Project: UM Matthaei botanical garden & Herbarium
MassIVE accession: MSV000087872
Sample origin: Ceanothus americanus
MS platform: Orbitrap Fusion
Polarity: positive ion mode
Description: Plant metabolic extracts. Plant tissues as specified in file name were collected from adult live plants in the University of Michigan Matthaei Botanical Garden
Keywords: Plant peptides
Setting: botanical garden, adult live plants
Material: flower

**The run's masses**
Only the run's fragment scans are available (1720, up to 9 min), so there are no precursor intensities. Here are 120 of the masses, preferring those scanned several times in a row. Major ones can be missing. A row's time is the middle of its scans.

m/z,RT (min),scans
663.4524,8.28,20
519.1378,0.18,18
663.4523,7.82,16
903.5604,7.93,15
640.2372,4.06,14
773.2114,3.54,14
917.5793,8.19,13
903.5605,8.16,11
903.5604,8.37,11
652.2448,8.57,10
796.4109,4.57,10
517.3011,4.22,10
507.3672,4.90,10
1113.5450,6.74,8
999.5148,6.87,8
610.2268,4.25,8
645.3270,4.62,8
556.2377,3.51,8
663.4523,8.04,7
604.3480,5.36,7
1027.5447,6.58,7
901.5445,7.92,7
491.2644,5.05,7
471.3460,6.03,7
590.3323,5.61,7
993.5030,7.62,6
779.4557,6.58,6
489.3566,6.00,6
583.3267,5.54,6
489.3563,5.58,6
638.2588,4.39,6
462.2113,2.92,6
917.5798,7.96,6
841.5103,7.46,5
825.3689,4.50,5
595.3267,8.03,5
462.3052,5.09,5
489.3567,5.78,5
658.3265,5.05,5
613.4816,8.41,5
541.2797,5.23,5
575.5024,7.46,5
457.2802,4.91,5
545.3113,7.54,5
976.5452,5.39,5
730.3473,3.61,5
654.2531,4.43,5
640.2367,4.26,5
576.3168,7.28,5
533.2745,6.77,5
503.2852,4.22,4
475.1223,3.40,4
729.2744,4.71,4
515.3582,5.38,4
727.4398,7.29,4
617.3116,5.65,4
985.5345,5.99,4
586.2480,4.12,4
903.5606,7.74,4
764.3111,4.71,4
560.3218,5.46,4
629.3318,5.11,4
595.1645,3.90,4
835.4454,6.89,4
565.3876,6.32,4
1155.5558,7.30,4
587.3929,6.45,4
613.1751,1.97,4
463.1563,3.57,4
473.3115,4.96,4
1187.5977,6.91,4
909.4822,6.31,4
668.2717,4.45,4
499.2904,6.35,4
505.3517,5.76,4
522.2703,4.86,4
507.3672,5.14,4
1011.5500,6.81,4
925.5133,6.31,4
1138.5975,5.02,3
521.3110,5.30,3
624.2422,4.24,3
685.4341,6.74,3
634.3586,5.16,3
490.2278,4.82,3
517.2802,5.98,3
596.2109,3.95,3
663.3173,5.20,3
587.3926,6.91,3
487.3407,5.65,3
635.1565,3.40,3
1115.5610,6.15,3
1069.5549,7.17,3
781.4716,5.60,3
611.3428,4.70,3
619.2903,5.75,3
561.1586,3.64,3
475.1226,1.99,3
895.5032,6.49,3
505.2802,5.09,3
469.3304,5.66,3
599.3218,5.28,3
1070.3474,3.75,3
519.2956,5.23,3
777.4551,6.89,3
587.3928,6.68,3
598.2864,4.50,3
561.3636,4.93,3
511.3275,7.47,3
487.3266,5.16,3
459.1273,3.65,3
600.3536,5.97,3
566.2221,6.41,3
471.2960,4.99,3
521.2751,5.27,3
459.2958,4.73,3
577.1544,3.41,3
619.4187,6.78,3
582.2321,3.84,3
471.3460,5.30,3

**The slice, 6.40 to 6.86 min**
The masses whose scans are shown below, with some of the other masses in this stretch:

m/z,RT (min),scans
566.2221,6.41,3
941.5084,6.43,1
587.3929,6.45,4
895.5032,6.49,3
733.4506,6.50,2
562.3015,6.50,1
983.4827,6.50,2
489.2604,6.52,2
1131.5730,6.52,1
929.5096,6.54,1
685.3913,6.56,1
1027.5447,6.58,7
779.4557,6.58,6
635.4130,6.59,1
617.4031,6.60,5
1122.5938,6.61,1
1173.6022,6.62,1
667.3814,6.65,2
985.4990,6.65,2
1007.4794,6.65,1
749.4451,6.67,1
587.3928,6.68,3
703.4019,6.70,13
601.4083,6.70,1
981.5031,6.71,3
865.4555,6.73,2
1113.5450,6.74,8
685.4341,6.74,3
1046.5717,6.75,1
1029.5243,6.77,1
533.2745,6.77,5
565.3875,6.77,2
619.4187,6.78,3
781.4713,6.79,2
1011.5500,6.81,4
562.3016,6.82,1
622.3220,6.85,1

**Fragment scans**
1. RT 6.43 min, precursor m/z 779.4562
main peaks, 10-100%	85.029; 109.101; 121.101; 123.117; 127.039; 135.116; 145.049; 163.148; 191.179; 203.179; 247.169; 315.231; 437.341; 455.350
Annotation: Assigned ions: 455.350 C30H47O3+, 437.341 C30H45O2+, 123.117 C9H15+, 85.029 C4H5O2+. The ion is C42H67O13+.

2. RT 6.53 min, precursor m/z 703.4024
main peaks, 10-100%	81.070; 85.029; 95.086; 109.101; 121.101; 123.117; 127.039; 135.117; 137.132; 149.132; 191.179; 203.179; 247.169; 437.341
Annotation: Best ion formula, uncertain: C37H60NaO11+. This ion alone may not settle the call.

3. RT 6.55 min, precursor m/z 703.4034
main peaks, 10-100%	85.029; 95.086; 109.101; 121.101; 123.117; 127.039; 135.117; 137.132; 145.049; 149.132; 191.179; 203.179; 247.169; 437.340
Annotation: Best ion formula, uncertain: C37H60NaO11+. This ion alone may not settle the call.

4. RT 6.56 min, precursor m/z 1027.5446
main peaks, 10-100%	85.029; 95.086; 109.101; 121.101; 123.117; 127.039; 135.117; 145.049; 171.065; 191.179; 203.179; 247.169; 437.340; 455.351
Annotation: Fragments: 455.351 C30H47O3+, 437.340 C30H45O2+, 171.065 C8H11O4+, 145.049 C6H9O4+, 123.117 C9H15+, 85.029 C4H5O2+. The ion is C52H83O20+. Class: Prenol lipids.

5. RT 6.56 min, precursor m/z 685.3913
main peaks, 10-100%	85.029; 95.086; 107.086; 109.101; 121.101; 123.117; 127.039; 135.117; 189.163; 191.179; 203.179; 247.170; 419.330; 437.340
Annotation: Best ion formula, uncertain: C37H58NaO10+. This ion alone may not settle the call.

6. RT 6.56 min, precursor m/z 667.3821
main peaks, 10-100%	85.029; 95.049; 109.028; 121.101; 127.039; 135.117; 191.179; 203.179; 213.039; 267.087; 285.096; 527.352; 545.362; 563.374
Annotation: Formula candidates: C39H55O9+, score 0.78; C37H56NaO9+, score 0.19. Top candidate: [M+H]+ of C39H54O9. If C39H55O9+: assigned ions: 563.374 C36H51O5+, 545.362 C36H49O4+, 527.352 C36H47O3+, 285.096 C13H17O7+, 135.117 C10H15+, 127.039 C6H7O3+. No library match.

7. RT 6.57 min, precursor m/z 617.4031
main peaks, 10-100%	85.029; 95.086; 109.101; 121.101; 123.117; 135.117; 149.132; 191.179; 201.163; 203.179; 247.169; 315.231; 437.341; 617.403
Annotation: Precursor loses C6H12O6 to 437.341. Fragment formulas: 437.341 C30H45O2+, 191.179 C14H23+, 135.117 C10H15+, 123.117 C9H15+, 121.101 C9H13+, 109.101 C8H13+. Likely formula C36H56O8 ([M+H]+, ion C36H57O8+).
Structure candidates for C36H56O8 [M+H]+, most likely first:
  CC(C)=CC1C=C(C2CCC3(C)C2CCC2C4(C)CCC(OC5OC(CO)C(O)C(O)C5O)C(C)(C)C4CCC23C)C(=O)O1, p=0.10
  not listed, p=0.90

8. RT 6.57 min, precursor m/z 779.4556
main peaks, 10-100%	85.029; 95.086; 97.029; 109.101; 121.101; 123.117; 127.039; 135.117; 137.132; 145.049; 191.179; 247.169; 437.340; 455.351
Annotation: Assigned product ions: 145.049 C6H9O4+, 85.029 C4H5O2+. The ion is C42H67O13+.

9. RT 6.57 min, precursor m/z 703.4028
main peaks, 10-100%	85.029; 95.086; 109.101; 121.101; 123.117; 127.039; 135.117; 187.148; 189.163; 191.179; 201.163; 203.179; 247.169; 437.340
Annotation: The ion is C37H60NaO11+. This ion alone may not settle the call.

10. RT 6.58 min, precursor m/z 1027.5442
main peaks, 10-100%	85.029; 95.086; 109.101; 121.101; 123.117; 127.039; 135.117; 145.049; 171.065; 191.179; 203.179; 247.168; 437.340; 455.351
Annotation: Fragment formulas: 455.351 C30H47O3+, 437.340 C30H45O2+, 123.117 C9H15+, 85.029 C4H5O2+. The ion is C52H83O20+. Class: Prenol lipids.

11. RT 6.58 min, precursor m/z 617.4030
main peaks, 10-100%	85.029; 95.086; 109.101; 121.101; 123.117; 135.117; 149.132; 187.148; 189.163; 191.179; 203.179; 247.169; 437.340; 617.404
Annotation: Precursor loses C6H12O6 to 437.340. Peaks explained: 437.340 C30H45O2+, 123.117 C9H15+. Likely formula C36H56O8 ([M+H]+, ion C36H57O8+).
Structure candidates for C36H56O8 [M+H]+, most likely first:
  CC(C)=CC1C=C(C2CCC3(C)C2CCC2C4(C)CCC(OC5OC(CO)C(O)C(O)C5O)C(C)(C)C4CCC23C)C(=O)O1, p=0.10
  not listed, p=0.90

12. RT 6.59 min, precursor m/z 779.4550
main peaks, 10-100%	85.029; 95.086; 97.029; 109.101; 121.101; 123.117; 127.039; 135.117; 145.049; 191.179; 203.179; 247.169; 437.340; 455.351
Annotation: Fragments: 437.340 C30H45O2+, 145.049 C6H9O4+, 123.117 C9H15+, 85.029 C4H5O2+. The ion is C42H67O13+.

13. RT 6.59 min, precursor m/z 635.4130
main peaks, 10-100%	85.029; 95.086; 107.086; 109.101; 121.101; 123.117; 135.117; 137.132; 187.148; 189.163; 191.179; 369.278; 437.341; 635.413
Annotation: Assigned product ions: 437.341 C30H45O2+, 135.117 C10H15+, 109.101 C8H13+. Likely formula C36H58O9 ([M+H]+, ion C36H59O9+).

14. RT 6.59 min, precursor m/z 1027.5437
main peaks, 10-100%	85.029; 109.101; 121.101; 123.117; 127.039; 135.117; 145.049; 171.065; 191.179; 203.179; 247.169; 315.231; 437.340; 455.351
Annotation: Assigned ions: 437.340 C30H45O2+, 85.029 C4H5O2+. The ion is C52H83O20+. Class: Prenol lipids.

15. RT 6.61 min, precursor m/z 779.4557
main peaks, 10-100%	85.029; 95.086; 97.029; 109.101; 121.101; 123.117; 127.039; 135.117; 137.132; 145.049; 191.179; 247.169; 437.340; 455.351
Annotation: Assigned product ions: 437.340 C30H45O2+, 145.049 C6H9O4+, 123.117 C9H15+, 85.029 C4H5O2+. The ion is C42H67O13+.

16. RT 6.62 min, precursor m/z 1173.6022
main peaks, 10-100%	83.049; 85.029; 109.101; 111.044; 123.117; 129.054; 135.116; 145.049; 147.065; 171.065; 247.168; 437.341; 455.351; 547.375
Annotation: Assigned product ions: 455.351 C30H47O3+, 437.341 C30H45O2+, 129.054 C6H9O3+, 85.029 C4H5O2+. Best ion formula, uncertain: C58H93O24+.
Structure candidates for C58H94O25 [M+H-H2O]+, most likely first:
  Chrysanthellin A, CC1OC(OC2C(O)COC(OC3C(C)OC(OC4C(OC(=O)C56CCC(C)(C)CC5C5=CCC7C8(C)CCC(OC9OC(CO)C(O)C(O)C9O)C(C)(C)C8CCC7(C)C5(C)CC6O)OCC(O)C4O)C(O)C3O)C2O)C(O)C(O)C1O, p=0.14
  not listed, p=0.86

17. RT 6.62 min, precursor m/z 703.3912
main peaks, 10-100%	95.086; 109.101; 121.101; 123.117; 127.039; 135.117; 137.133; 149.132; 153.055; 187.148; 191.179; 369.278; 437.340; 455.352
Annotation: Formula candidates: C35H59O14+, score 0.66. Top candidate: [M+H]+ of C35H58O14. If C35H59O14+: assigned ions: 455.352 C30H47O3+, 369.278 C25H37O2+, 135.117 C10H15+, 127.039 C6H7O3+, 123.117 C9H15+, 109.101 C8H13+. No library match.

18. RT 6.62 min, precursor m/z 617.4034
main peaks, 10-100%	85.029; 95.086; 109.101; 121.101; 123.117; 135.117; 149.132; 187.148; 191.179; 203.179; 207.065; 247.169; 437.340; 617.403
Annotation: Precursor loses C6H12O6 to 437.340. Peaks explained: 437.340 C30H45O2+, 247.169 C16H23O2+, 191.179 C14H23+, 135.117 C10H15+, 123.117 C9H15+, 109.101 C8H13+. Likely formula C36H56O8 ([M+H]+, ion C36H57O8+).
Structure candidates for C36H56O8 [M+H]+, most likely first:
  CC(C)=CC1C=C(C2CCC3(C)C2CCC2C4(C)CCC(OC5OC(CO)C(O)C(O)C5O)C(C)(C)C4CCC23C)C(=O)O1, p=0.10
  not listed, p=0.90

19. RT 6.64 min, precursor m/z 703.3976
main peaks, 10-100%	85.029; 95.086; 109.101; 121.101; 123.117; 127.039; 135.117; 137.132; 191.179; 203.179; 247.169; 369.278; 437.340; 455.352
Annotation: Small ions: 135.117 C10H15+, 127.039 C6H7O3+, 123.117 C9H15+, 121.101 C9H13+, 109.101 C8H13+. Formula candidates: C46H55O6+, score 0.10. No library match.

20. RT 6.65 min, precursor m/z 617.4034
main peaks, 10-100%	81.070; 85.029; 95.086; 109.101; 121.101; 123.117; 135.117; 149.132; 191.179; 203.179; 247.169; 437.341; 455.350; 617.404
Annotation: Precursor loses C6H10O5 to 455.350, C6H12O6 to 437.341. Fragment formulas: 437.341 C30H45O2+, 247.169 C16H23O2+, 191.179 C14H23+, 135.117 C10H15+, 123.117 C9H15+, 109.101 C8H13+. Likely formula C36H56O8 ([M+H]+, ion C36H57O8+).
Structure candidates for C36H56O8 [M+H]+, most likely first:
  CC(C)=CC1C=C(C2CCC3(C)C2CCC2C4(C)CCC(OC5OC(CO)C(O)C(O)C5O)C(C)(C)C4CCC23C)C(=O)O1, p=0.10
  not listed, p=0.90

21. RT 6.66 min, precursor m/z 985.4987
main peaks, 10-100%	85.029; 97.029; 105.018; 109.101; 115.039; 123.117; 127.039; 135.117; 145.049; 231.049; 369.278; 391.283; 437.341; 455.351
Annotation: Assigned ions: 455.351 C30H47O3+, 127.039 C6H7O3+, 123.117 C9H15+, 97.029 C5H5O2+. Likely formula C49H76O20 ([M+H]+, ion C49H77O20+).

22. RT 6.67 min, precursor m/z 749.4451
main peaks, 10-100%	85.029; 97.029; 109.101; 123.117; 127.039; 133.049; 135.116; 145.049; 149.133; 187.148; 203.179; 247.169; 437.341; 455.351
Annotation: Peaks explained: 455.351 C30H47O3+, 437.341 C30H45O2+, 145.049 C6H9O4+, 123.117 C9H15+, 109.101 C8H13+, 85.029 C4H5O2+. The ion is C41H65O12+.

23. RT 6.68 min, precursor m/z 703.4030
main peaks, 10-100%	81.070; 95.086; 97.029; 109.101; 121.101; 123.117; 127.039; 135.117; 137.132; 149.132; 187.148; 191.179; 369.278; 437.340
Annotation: Best ion formula, uncertain: C39H59O11+. A better scan would help confirm this.

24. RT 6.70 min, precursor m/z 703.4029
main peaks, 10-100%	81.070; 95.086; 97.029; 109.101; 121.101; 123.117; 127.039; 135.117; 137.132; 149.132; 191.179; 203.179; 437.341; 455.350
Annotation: Best ion formula, uncertain: C39H59O11+. A better scan would help confirm this.

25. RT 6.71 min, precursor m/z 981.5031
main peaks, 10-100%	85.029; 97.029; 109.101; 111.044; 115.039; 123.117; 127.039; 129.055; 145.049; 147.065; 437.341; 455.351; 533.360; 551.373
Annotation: Best ion formula, uncertain: C50H77O19+. This ion alone may not settle the call.

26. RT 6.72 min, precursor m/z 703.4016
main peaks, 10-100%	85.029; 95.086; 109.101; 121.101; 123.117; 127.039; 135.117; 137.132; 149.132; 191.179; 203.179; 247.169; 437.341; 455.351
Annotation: Best ion formula, uncertain: C39H59O11+. A better scan would help confirm this.

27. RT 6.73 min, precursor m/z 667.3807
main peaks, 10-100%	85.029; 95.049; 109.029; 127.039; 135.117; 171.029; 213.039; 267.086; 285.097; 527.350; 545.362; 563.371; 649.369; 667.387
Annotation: Precursor loses H2O to 649.369. Formula candidates: C39H55O9+, score 0.55; C34H55N2O11+, score 0.25; C37H56NaO9+, score 0.17. Top candidate: [M+H]+ of C39H54O9. If C39H55O9+: fragments: 545.362 C36H49O4+, 285.097 C13H17O7+, 127.039 C6H7O3+. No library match.

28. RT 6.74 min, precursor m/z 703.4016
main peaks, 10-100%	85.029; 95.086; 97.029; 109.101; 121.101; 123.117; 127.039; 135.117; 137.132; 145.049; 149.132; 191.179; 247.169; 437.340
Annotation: Best ion formula, uncertain: C39H59O11+. A better scan would help confirm this.

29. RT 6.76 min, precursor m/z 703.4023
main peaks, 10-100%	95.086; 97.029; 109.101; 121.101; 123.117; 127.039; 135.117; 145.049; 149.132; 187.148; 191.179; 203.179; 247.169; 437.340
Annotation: Best ion formula, uncertain: C39H59O11+. A better scan would help confirm this.

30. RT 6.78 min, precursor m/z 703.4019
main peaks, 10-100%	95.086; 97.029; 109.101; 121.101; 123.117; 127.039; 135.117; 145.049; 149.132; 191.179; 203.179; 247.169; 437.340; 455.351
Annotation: Best ion formula, uncertain: C39H59O11+. A better scan would help confirm this.

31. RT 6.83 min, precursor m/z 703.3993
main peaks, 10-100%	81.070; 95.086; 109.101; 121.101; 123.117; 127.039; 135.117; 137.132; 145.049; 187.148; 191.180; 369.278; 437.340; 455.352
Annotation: Small ions: 135.117 C10H15+, 123.117 C9H15+, 121.101 C9H13+, 109.101 C8H13+, 95.086 C7H11+. Formula candidates: C46H55O6+, score 0.35. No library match.

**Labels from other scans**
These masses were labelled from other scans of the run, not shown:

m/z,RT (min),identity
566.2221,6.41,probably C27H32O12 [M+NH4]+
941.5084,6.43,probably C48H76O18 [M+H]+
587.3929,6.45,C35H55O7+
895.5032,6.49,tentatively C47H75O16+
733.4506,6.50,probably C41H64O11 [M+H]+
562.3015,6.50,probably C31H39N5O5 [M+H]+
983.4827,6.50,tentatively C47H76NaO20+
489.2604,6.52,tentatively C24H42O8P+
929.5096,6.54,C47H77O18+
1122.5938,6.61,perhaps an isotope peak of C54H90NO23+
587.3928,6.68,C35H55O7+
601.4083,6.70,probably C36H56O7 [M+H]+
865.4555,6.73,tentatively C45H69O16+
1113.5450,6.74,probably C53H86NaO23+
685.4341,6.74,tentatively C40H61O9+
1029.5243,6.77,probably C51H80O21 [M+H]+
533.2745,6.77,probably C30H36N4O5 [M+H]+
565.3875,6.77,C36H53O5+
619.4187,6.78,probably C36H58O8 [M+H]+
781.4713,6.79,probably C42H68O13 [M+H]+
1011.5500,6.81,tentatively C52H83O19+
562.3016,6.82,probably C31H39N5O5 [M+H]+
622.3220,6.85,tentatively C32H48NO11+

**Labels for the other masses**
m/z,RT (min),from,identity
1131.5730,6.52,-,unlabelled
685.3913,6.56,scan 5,tentatively C37H58NaO10+
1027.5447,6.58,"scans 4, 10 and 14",C52H83O20+
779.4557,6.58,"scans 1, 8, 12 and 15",C42H67O13+
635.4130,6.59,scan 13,probably C36H58O9 [M+H]+
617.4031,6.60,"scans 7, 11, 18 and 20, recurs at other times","probably C36H56O8 [M+H]+ (perhaps background, or a peak's tail)"
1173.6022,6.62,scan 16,tentatively C58H93O24+
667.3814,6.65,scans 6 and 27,unlabelled
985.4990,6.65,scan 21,probably C49H76O20 [M+H]+
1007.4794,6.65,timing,probably [M+Na]+ of the molecule that gives 985.4990 (C49H76O20)
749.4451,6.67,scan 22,C41H65O12+
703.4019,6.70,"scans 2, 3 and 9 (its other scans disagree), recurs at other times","tentatively C37H60NaO11+ (perhaps background, or a peak's tail)"
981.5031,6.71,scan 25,tentatively C50H77O19+
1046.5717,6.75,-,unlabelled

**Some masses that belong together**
- At 6.65 min, 2 masses probably come from one molecule, C49H76O20: 985.4990 [M+H]+ and 1007.4794 [M+Na]+.